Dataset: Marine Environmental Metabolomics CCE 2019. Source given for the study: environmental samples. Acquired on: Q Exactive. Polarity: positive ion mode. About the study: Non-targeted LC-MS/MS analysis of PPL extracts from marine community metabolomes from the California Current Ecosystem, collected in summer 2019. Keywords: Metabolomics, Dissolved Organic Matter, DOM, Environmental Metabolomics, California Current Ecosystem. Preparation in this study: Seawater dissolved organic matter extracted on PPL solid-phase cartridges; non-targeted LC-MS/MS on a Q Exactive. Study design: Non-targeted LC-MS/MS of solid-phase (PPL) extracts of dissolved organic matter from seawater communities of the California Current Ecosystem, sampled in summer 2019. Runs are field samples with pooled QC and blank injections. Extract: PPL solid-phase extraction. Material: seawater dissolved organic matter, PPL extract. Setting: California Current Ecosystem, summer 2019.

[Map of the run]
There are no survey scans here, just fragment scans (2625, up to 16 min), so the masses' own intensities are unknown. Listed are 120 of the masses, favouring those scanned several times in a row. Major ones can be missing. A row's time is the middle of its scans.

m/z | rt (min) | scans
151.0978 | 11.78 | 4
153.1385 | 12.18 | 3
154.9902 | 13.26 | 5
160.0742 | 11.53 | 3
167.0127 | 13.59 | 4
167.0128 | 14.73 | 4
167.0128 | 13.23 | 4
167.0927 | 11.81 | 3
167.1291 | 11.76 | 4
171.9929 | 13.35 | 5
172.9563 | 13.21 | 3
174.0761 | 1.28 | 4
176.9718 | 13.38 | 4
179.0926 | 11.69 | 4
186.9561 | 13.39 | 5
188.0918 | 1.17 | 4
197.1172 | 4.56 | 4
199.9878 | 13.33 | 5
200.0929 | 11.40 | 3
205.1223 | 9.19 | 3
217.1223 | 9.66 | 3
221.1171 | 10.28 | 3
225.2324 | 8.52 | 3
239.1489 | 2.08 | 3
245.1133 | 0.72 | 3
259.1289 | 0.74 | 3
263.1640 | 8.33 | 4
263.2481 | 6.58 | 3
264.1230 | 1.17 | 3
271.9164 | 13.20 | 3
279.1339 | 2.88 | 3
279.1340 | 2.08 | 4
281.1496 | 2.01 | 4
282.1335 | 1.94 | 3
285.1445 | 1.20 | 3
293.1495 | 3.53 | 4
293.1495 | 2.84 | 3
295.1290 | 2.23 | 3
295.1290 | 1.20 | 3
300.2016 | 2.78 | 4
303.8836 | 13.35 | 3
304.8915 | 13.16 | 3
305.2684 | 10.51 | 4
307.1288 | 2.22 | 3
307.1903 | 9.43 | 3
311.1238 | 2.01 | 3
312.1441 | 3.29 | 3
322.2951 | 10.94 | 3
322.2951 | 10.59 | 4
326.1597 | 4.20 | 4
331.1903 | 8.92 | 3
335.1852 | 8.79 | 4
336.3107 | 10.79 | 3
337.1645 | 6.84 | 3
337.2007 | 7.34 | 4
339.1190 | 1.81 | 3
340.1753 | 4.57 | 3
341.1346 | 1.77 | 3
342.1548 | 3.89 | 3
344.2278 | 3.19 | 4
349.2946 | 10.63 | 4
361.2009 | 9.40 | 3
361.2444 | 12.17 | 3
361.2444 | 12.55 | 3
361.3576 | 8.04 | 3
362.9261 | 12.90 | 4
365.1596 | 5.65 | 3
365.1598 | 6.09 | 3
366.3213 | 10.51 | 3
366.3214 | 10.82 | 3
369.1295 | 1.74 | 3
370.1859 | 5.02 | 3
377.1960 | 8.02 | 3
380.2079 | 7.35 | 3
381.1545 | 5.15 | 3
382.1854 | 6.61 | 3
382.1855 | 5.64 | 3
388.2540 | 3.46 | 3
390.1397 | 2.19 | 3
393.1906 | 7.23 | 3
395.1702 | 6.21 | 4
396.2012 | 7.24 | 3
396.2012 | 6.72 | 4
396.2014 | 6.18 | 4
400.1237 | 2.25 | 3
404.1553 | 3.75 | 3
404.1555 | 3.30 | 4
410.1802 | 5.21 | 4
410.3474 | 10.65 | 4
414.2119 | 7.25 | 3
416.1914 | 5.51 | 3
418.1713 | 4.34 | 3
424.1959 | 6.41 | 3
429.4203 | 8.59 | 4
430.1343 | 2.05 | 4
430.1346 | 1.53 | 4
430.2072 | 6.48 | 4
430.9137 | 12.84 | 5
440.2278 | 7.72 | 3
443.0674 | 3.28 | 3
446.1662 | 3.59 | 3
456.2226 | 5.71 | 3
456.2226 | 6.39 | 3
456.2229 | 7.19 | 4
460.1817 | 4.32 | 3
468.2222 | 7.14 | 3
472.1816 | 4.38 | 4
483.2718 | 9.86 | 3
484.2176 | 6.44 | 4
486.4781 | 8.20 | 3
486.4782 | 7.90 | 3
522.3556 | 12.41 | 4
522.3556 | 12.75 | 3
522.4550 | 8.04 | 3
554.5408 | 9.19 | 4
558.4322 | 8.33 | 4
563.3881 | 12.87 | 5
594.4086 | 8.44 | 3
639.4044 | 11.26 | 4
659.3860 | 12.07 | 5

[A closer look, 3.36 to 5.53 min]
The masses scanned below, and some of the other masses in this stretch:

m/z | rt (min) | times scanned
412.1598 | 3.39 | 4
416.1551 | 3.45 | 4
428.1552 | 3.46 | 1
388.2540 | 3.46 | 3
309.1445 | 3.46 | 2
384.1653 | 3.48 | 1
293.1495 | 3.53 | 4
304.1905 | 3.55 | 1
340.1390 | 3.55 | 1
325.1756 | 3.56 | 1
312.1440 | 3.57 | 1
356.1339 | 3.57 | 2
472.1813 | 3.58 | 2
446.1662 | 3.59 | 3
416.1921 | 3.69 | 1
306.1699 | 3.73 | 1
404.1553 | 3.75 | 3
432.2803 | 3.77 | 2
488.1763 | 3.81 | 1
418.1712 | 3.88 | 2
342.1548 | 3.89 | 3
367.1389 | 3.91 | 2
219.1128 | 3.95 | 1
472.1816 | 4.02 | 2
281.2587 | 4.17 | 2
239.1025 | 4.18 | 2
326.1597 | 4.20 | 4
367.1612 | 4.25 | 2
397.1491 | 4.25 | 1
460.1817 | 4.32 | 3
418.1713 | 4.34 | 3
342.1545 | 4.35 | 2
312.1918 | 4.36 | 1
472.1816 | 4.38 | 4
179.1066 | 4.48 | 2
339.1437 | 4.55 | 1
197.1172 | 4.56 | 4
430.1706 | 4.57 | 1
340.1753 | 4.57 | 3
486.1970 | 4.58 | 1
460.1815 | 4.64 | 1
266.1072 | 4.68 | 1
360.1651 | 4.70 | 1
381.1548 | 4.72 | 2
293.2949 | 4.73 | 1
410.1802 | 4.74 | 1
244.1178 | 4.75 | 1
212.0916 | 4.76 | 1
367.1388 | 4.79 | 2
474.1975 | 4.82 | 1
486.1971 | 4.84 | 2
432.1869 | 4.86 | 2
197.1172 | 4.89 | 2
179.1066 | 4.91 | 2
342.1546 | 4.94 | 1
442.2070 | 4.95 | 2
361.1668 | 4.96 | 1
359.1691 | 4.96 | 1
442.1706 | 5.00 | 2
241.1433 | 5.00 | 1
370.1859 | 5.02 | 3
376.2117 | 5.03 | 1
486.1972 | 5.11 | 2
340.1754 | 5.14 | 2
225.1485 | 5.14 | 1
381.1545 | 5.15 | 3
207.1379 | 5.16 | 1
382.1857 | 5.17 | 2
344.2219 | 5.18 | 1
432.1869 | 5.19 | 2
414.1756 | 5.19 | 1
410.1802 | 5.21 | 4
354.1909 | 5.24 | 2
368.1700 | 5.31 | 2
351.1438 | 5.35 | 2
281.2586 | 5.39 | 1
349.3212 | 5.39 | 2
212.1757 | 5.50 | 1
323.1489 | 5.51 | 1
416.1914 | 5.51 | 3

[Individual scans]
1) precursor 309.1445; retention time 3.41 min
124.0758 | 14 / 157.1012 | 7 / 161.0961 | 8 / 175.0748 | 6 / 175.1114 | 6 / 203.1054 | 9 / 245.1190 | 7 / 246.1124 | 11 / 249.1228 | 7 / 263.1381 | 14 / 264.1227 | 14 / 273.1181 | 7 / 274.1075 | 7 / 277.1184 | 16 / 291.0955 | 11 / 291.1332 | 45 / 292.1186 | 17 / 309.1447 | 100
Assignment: Ion formula probably C15H21N2O5+.
Peaks: 124.0758: C7H10NO+ | 157.1012: C12H13+ | 161.0961: C11H13O+ | 175.1114: C12H15O+ | 246.1124: C14H16NO3+ | 274.1075: C15H16NO4+ | 277.1184: C14H17N2O4+ | 292.1186: C15H18NO5+ | 309.1447: precursor

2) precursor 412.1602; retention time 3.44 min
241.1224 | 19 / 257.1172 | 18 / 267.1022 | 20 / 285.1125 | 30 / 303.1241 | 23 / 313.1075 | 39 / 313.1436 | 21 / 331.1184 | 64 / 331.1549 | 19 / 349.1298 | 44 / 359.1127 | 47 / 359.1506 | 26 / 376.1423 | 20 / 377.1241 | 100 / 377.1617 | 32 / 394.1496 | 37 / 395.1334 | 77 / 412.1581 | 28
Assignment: Ion C19H26NO9+, likely [M+NH4]+ of C19H22O9; structure open.
Peaks: 241.1224: C16H17O2+ | 257.1172: C16H17O3+ | 267.1022: C17H15O3+ | 285.1125: C17H17O4+ | 303.1241: C17H19O5+ | 313.1075: C18H17O5+ | 331.1184: C18H19O6+ | 349.1298: C18H21O7+ | 359.1127: C19H19O7+ | 377.1241: C19H21O8+ | 412.1581: precursor

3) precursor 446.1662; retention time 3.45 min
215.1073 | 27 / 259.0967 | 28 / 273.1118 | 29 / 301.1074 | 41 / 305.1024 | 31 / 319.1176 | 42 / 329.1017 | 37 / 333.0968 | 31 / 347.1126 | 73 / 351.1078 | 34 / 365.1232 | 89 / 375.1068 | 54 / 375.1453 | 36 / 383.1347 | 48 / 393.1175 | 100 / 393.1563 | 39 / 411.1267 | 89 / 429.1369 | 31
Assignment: Ion C19H28NO11+, likely [M+NH4]+ of C19H24O11; structure open.

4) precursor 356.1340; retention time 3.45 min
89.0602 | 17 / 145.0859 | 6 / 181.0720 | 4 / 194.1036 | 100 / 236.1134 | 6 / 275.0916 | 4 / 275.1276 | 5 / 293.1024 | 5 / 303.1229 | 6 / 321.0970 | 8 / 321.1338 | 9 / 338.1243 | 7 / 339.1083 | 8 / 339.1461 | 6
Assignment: Ion formula probably C16H22NO8+.
Peaks: 89.0602: C4H9O2+ | 145.0859: C7H13O3+ | 181.0720: C6H13O6+ | 194.1036: C7H16NO5+ | 236.1134: C9H18NO6+ | 275.0916: C15H15O5+ | 293.1024: C15H17O6+ | 321.0970: C16H17O7+ | 338.1243: C16H20NO7+ | 339.1083: C16H19O8+

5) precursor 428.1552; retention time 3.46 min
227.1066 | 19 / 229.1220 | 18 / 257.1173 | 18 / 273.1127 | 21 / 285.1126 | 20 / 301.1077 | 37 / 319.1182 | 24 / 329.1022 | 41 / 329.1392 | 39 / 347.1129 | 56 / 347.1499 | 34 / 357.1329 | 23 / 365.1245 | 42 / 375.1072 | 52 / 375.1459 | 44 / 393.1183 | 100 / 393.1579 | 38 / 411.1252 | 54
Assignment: Ion C19H26NO10+, likely [M+NH4]+ of C19H22O10; structure open.
Peaks: 227.1066: C15H15O2+ | 257.1173: C16H17O3+ | 273.1127: C16H17O4+ | 285.1126: C17H17O4+ | 301.1077: C17H17O5+ | 319.1182: C17H19O6+ | 329.1022: C18H17O6+ | 347.1129: C18H19O7+ | 365.1245: C18H21O8+ | 393.1183: C19H21O9+

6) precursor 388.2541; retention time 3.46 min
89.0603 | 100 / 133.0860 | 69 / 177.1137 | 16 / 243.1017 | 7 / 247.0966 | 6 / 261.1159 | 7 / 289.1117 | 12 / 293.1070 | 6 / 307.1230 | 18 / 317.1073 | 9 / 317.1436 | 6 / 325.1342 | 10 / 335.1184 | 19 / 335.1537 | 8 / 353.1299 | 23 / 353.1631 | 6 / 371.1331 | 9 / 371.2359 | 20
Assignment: Likely Octaethylene glycol, OCCOCCOCCOCCOCCOCCOCCOCCO (C16H34O9, [M+NH4]+). This scan alone may not settle the call.
Peaks: 89.0603: C4H9O2+ (piece *CCOCCO) | 133.0860: C6H13O3+ (piece *CCOCCOCCO)
Chance of each structure for C16H34O9 [M+NH4]+: Octaethylene glycol, OCCOCCOCCOCCOCCOCCOCCOCCO, p=0.78 | none of these, p=0.22

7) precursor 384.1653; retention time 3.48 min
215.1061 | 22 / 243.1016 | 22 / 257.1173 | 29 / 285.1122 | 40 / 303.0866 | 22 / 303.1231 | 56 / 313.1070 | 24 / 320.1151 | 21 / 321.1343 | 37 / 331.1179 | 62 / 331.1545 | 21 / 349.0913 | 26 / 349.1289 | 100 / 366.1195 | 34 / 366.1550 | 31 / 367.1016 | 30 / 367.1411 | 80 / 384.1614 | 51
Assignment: Neutral losses: NH3 to 367.1411, H2O to 366.1550, H2O + NH3 to 349.1289.

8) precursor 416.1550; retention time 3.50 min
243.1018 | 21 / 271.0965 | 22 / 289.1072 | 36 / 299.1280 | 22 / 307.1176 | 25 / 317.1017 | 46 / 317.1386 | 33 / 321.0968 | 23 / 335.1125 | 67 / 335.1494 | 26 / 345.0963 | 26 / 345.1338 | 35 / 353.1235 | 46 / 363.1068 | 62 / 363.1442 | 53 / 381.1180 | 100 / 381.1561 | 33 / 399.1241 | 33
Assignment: Ion C18H26NO10+, likely [M+NH4]+ of C18H22O10; structure open.

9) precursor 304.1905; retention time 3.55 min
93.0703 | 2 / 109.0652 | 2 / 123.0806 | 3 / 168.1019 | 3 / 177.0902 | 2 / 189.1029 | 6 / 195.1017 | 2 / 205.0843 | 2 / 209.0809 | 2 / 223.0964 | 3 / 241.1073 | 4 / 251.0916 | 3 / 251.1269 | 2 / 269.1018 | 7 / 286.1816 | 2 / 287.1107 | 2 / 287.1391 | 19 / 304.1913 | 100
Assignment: Ion formula probably C18H26NO3+.

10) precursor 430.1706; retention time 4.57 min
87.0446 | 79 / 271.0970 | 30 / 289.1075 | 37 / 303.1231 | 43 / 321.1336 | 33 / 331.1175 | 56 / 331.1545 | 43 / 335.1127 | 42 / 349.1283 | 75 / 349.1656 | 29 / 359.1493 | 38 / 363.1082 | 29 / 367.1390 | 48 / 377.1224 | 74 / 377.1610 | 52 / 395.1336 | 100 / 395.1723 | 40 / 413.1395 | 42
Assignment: Ion C19H28NO10+, likely [M+NH4]+ of C19H24O10; structure open.
Peaks: 87.0446: C4H7O2+ | 271.0970: C16H15O4+ | 289.1075: C16H17O5+ | 303.1231: C17H19O5+ | 321.1336: C17H21O6+ | 335.1127: C17H19O7+ | 349.1283: C18H21O7+ | 363.1082: C18H19O8+ | 367.1390: C18H23O8+

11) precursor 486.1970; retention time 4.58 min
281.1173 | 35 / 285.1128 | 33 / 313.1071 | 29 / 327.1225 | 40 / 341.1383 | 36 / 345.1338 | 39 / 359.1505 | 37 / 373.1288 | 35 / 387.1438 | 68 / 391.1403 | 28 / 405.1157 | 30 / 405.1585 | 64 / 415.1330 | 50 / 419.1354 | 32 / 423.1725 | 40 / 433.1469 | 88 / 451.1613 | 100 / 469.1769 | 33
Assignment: Ion C22H32NO11+, likely [M+NH4]+ of C22H28O11; structure open.

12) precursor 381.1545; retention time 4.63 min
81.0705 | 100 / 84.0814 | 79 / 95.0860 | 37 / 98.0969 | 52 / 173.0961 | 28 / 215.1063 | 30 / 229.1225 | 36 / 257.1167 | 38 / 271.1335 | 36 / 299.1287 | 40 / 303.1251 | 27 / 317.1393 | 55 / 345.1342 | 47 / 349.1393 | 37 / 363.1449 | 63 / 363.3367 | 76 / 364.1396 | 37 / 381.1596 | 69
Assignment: Neutral losses: H2O to 363.1449, 2 H2O to 345.1342, CH2O2 + H2O to 317.1393. Small ions: 98.0969 C6H12N+, 95.0860 C7H11+, 84.0814 C5H10N+, 81.0705 C6H9+. Commonly read as 84.0814 (lysine or pipecolate immonium), though other structures fit.

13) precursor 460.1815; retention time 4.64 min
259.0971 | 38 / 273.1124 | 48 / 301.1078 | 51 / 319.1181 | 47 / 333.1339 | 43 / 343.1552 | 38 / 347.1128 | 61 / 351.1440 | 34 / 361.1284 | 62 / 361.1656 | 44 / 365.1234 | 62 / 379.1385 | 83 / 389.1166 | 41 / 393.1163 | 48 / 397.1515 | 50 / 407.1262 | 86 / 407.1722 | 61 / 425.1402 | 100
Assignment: Ion C20H30NO11+, likely [M+NH4]+ of C20H26O11; structure open.
Peaks: 301.1078: C17H17O5+ | 319.1181: C17H19O6+ | 333.1339: C18H21O6+ | 347.1128: C18H19O7+ | 351.1440: C18H23O7+ | 361.1284: C19H21O7+ | 365.1234: C18H21O8+ | 397.1515: C19H25O9+

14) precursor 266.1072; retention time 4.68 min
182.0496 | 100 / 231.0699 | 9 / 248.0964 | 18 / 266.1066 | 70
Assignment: Likely CSc1nc(NCC=C(C)CO)c2[nH]cnc2n1 (C11H15N5OS, [M+H]+).
Peaks: 182.0496: C6H8N5S+ (piece *Nc1nc(SC)nc2nc[nH]c12) | 231.0699: C11H11N4S+ | 248.0964: C11H14N5S+ | 266.1066: precursor
Chance of each structure for C11H15N5OS [M+H]+: CSc1nc(NCC=C(C)CO)c2[nH]cnc2n1, p=0.79 | none of these, p=0.21

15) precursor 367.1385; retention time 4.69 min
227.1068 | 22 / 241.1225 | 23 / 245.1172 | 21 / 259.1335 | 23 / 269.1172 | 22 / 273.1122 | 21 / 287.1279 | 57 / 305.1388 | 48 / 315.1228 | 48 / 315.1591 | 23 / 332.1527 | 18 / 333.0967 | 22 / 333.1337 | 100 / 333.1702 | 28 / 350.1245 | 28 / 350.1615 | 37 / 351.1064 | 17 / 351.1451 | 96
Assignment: Ion formula probably C18H23O8+. This scan alone may not settle the call.

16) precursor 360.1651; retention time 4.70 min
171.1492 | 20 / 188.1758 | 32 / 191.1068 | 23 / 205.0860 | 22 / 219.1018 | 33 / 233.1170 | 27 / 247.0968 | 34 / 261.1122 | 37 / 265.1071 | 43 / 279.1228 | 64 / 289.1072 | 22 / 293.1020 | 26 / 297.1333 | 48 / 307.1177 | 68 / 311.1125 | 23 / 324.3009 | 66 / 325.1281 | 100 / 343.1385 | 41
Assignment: Ion C16H26NO8+, likely [M+NH4]+ of C16H22O8; structure open.
Peaks: 191.1068: C12H15O2+ | 219.1018: C13H15O3+ | 233.1170: C14H17O3+ | 247.0968: C14H15O4+ | 261.1122: C15H17O4+ | 265.1071: C14H17O5+ | 279.1228: C15H19O5+ | 289.1072: C16H17O5+ | 293.1020: C15H17O6+ | 297.1333: C15H21O6+ | 307.1177: C16H19O6+

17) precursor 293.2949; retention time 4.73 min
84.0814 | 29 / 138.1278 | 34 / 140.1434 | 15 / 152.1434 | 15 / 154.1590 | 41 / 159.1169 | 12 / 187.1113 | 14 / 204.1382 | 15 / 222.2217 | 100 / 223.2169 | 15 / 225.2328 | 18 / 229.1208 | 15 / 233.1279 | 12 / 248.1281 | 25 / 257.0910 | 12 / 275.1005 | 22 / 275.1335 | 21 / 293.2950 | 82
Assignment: Ion formula probably C19H37N2+.
Peaks: 84.0814: C5H10N+ | 138.1278: C9H16N+ | 140.1434: C9H18N+ | 152.1434: C10H18N+ | 154.1590: C10H20N+ | 159.1169: C12H15+ | 222.2217: C15H28N+ | 223.2169: C14H27N2+ | 225.2328: C14H29N2+ | 293.2950: precursor

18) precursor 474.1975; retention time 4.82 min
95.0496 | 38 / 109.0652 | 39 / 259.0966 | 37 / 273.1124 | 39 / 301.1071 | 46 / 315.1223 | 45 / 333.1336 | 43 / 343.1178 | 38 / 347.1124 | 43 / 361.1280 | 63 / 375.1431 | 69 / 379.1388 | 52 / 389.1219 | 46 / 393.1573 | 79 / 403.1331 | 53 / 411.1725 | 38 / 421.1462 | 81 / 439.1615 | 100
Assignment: Composition C21H32NO11+; not identified further.

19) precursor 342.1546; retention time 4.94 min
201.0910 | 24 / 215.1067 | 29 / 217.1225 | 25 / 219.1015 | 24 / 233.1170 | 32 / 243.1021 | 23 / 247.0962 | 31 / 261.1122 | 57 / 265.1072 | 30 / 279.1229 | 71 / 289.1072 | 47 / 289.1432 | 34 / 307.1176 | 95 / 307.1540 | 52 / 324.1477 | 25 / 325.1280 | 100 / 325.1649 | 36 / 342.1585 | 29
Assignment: Composition C16H24NO7+; not identified further.
Peaks: 201.0910: C13H13O2+ | 215.1067: C14H15O2+ | 217.1225: C14H17O2+ | 219.1015: C13H15O3+ | 233.1170: C14H17O3+ | 243.1021: C15H15O3+ | 261.1122: C15H17O4+ | 265.1072: C14H17O5+ | 279.1229: C15H19O5+ | 289.1072: C16H17O5+ | 307.1176: C16H19O6+ | 342.1585: precursor

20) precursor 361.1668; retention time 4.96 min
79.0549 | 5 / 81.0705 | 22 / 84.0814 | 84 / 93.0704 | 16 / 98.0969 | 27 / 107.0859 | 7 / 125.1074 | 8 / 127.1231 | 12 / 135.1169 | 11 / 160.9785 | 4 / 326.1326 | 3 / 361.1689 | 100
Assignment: Small ions: 135.1169 C10H15+, 127.1231 C7H15N2+, 125.1074 C7H13N2+, 107.0859 C8H11+, 98.0969 C6H12N+, 93.0704 C7H9+, 84.0814 C5H10N+, 81.0705 C6H9+, 79.0549 C6H7+. Commonly read as 84.0814 (lysine or pipecolate immonium), though other structures fit. Ranked ion formulas (unconfirmed): C20H26ClN2O2+ 0.21.

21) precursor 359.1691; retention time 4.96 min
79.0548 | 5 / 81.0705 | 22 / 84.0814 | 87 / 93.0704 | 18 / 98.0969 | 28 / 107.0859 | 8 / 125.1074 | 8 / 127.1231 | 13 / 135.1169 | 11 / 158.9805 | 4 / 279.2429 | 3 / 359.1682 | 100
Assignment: Small ions: 135.1169 C10H15+, 127.1231 C7H15N2+, 125.1074 C7H13N2+, 107.0859 C8H11+, 98.0969 C6H12N+, 93.0704 C7H9+, 84.0814 C5H10N+, 81.0705 C6H9+, 79.0548 C6H7+. Commonly read as 84.0814 (lysine or pipecolate immonium), though other structures fit.

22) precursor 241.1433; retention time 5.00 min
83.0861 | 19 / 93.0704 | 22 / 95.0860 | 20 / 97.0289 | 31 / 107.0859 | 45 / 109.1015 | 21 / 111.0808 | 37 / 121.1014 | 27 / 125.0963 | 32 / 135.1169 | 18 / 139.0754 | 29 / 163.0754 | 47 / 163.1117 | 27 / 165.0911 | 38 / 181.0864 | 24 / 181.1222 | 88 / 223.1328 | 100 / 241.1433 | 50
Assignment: Ion C13H21O4+, likely [M+H]+ of C13H20O4; structure open.
Peaks: 83.0861: C6H11+ | 93.0704: C7H9+ | 95.0860: C7H11+ | 97.0289: C5H5O2+ | 107.0859: C8H11+ | 109.1015: C8H13+ | 111.0808: C7H11O+ | 121.1014: C9H13+ | 125.0963: C8H13O+ | 135.1169: C10H15+ | 139.0754: C8H11O2+ | 163.0754: C10H11O2+ | 163.1117: C11H15O+ | 165.0911: C10H13O2+ | 181.0864: C10H13O3+ | 181.1222: C11H17O2+ | 223.1328: C13H19O3+ | 241.1433: precursor

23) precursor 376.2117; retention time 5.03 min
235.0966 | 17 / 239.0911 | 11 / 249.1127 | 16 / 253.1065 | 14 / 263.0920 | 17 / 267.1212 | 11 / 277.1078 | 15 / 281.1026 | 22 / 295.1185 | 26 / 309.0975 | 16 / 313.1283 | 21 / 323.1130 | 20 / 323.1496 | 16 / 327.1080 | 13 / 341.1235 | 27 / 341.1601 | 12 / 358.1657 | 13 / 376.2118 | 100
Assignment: Ion formula probably C21H30NO5+. This scan alone may not settle the call.

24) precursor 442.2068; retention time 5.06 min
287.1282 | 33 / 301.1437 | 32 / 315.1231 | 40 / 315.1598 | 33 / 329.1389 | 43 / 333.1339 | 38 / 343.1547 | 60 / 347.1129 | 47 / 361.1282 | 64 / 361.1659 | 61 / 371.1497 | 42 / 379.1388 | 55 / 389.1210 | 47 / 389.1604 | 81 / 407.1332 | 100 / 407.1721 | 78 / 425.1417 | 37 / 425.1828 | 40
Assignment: Ion C21H32NO9+, likely [M+NH4]+ of C21H28O9; structure open.
Peaks: 301.1437: C18H21O4+ | 315.1231: C18H19O5+ | 315.1598: C19H23O4+ | 329.1389: C19H21O5+ | 333.1339: C18H21O6+ | 343.1547: C20H23O5+ | 347.1129: C18H19O7+ | 361.1659: C20H25O6+ | 371.1497: C21H23O6+ | 379.1388: C19H23O8+ | 389.1604: C21H25O7+ | 407.1721: C21H27O8+ | 425.1828: C21H29O9+

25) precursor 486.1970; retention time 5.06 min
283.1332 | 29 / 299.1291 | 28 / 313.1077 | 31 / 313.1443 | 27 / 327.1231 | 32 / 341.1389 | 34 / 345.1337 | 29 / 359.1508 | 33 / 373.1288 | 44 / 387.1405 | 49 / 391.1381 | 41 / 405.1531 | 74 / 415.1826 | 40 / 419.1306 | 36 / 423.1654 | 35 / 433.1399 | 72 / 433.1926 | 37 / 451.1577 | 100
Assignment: Composition C22H32NO11+; not identified further.

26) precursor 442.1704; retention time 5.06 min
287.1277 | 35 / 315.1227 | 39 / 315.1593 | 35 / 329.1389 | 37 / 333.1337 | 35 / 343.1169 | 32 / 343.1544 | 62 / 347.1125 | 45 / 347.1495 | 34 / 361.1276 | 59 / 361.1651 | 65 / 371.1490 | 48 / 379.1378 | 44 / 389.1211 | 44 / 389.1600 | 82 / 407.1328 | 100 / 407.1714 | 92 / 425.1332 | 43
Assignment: Ion C20H28NO10+, likely [M+NH4]+ of C20H24O10; structure open.

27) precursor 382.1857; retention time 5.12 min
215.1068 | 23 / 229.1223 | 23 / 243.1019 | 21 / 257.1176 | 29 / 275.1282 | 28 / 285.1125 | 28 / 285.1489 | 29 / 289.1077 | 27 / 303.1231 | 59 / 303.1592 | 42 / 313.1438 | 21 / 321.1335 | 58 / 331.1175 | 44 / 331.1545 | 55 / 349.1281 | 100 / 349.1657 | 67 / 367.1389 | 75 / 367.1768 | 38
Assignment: Ion formula probably C19H28NO7+.
Peaks: 215.1068: C14H15O2+ | 229.1223: C15H17O2+ | 257.1176: C16H17O3+ | 275.1282: C16H19O4+ | 285.1125: C17H17O4+ | 285.1489: C18H21O3+ | 289.1077: C16H17O5+ | 303.1231: C17H19O5+ | 303.1592: C18H23O4+ | 321.1335: C17H21O6+

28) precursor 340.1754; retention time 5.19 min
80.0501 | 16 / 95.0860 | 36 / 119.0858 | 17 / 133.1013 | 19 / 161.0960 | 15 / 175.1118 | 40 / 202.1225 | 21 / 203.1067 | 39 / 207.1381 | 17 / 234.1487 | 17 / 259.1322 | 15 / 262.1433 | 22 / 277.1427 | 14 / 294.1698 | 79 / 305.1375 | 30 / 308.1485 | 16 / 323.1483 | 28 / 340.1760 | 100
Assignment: Composition C17H26NO6+; not identified further.
Peaks: 80.0501: C5H6N+ | 95.0860: C7H11+ | 119.0858: C9H11+ | 133.1013: C10H13+ | 161.0960: C11H13O+ | 175.1118: C12H15O+ | 202.1225: C13H16NO+ | 203.1067: C13H15O2+ | 207.1381: C13H19O2+ | 234.1487: C14H20NO2+ | 340.1760: precursor

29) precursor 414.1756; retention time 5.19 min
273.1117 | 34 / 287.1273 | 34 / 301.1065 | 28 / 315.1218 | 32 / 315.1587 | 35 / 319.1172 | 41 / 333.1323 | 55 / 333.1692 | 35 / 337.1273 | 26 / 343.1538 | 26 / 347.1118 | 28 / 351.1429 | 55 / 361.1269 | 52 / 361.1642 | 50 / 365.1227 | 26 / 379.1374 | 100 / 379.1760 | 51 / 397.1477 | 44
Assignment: Composition C19H28NO9+; not identified further. This scan alone may not settle the call.

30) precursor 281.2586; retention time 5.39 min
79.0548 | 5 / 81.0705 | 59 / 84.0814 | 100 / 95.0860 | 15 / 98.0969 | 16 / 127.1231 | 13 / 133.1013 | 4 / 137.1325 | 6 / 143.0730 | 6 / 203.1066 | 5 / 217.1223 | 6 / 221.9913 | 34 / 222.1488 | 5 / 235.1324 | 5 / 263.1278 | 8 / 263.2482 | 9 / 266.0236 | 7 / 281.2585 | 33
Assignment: Ion C17H33N2O+, likely [M+H]+ of C17H32N2O; structure open.
Peaks: 79.0548: C6H7+ | 81.0705: C6H9+ | 84.0814: C5H10N+ | 95.0860: C7H11+ | 98.0969: C6H12N+ | 127.1231: C7H15N2+ | 133.1013: C10H13+ | 137.1325: C10H17+ | 263.2482: C17H31N2+ | 281.2585: precursor

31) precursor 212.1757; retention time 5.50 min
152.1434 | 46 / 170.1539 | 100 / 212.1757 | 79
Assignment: Ion C11H22N3O+, likely [M+H]+ of C11H21N3O; structure open.
Peaks: 152.1434: C10H18N+ | 170.1539: C10H20NO+ | 212.1757: precursor

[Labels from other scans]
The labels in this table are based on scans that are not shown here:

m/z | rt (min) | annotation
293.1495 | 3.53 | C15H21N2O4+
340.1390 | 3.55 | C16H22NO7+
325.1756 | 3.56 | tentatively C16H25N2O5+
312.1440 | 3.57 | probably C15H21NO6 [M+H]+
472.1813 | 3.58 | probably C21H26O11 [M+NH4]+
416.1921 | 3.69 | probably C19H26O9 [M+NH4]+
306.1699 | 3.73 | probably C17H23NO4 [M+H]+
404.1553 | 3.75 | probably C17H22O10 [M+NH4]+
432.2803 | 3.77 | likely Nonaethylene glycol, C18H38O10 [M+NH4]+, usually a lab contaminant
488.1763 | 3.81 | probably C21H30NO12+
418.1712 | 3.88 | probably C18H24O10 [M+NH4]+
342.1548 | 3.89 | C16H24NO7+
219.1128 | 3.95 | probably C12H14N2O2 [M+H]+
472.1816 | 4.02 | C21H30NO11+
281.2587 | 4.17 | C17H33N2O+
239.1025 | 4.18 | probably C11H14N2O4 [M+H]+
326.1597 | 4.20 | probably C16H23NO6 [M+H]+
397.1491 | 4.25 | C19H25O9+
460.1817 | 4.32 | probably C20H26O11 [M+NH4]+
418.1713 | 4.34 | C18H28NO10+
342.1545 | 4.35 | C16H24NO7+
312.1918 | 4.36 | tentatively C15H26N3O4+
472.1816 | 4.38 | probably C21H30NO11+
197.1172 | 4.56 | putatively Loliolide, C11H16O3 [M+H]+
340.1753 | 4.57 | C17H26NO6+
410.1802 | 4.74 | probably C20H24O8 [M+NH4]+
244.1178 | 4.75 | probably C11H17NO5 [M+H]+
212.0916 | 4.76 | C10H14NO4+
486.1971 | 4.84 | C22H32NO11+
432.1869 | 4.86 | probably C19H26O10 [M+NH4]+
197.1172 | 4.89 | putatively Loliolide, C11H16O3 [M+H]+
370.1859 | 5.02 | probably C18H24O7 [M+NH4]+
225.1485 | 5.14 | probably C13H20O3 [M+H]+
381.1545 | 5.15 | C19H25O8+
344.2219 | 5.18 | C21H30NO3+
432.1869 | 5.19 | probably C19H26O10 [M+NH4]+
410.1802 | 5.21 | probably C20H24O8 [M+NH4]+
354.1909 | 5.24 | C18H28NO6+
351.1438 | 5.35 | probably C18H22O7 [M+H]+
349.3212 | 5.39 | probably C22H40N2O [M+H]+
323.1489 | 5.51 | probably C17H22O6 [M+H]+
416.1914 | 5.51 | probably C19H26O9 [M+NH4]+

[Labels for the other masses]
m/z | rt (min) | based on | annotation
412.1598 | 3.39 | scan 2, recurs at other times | probably C19H22O9 [M+NH4]+ (perhaps background, or a peak's tail)
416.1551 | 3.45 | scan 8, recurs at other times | probably C18H22O10 [M+NH4]+ (perhaps background, or a peak's tail)
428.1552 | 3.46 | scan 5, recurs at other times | probably C19H22O10 [M+NH4]+ (perhaps background, or a peak's tail)
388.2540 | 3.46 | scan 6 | likely Octaethylene glycol, C16H34O9 [M+NH4]+, usually a lab contaminant
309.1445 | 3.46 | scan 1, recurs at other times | tentatively C15H21N2O5+ (perhaps background, or a peak's tail)
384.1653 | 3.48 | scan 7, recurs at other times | unlabelled (perhaps background, or a peak's tail)
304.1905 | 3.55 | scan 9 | tentatively C18H26NO3+
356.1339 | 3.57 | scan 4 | tentatively C16H22NO8+
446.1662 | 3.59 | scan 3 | probably C19H24O11 [M+NH4]+
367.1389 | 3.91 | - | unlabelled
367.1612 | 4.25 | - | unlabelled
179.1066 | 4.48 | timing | probably [M+H-H2O]+ of the molecule that gives 197.1172 (putatively Loliolide)
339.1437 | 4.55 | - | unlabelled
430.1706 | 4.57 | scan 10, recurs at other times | probably C19H24O10 [M+NH4]+ (perhaps background, or a peak's tail)
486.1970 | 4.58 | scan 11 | probably C22H28O11 [M+NH4]+
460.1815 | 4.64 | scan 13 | probably C20H26O11 [M+NH4]+
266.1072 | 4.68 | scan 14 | likely CSc1nc(NCC=C(C)CO)c2[nH]cnc2n1, C11H15N5OS [M+H]+
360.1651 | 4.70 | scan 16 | probably C16H22O8 [M+NH4]+
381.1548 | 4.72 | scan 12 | unlabelled
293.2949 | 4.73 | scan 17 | tentatively C19H37N2+
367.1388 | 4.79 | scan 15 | tentatively C18H23O8+
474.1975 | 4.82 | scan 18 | probably C21H32NO11+
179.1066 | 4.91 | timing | probably [M+H-H2O]+ of the molecule that gives 197.1172 (putatively Loliolide)
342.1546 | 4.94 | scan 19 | C16H24NO7+
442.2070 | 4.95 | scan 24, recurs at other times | probably C21H28O9 [M+NH4]+ (perhaps background, or a peak's tail)
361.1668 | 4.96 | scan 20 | unlabelled
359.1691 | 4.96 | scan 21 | unlabelled
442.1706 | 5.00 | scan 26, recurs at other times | probably C20H24O10 [M+NH4]+ (perhaps background, or a peak's tail)
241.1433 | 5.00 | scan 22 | probably C13H20O4 [M+H]+
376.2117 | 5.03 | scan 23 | tentatively C21H30NO5+
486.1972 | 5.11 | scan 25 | probably C22H32NO11+
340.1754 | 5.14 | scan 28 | C17H26NO6+
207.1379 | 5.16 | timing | probably [M+H-H2O]+ of the molecule that gives 225.1485 (C13H20O3)
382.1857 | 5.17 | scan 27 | tentatively C19H28NO7+
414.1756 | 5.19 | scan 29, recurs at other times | probably C19H28NO9+ (perhaps background, or a peak's tail)
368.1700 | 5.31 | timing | probably [M+NH4]+ of the molecule that gives 351.1438 (C18H22O7)
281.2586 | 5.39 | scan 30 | probably C17H32N2O [M+H]+
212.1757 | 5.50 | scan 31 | probably C11H21N3O [M+H]+

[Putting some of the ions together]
- At 4.56 min, 2 masses probably come from one molecule, putatively Loliolide (C11H16O3): 197.1172 [M+H]+ and 179.1066 [M+H-H2O]+.
- At 4.89 min, 2 masses probably come from one molecule, putatively Loliolide (C11H16O3): 197.1172 [M+H]+ and 179.1066 [M+H-H2O]+.
- At 5.14 min, 2 masses probably come from one molecule, C13H20O3: 225.1485 [M+H]+ and 207.1379 [M+H-H2O]+.
- At 5.35 min, 2 masses probably come from one molecule, C18H22O7: 351.1438 [M+H]+ and 368.1700 [M+NH4]+.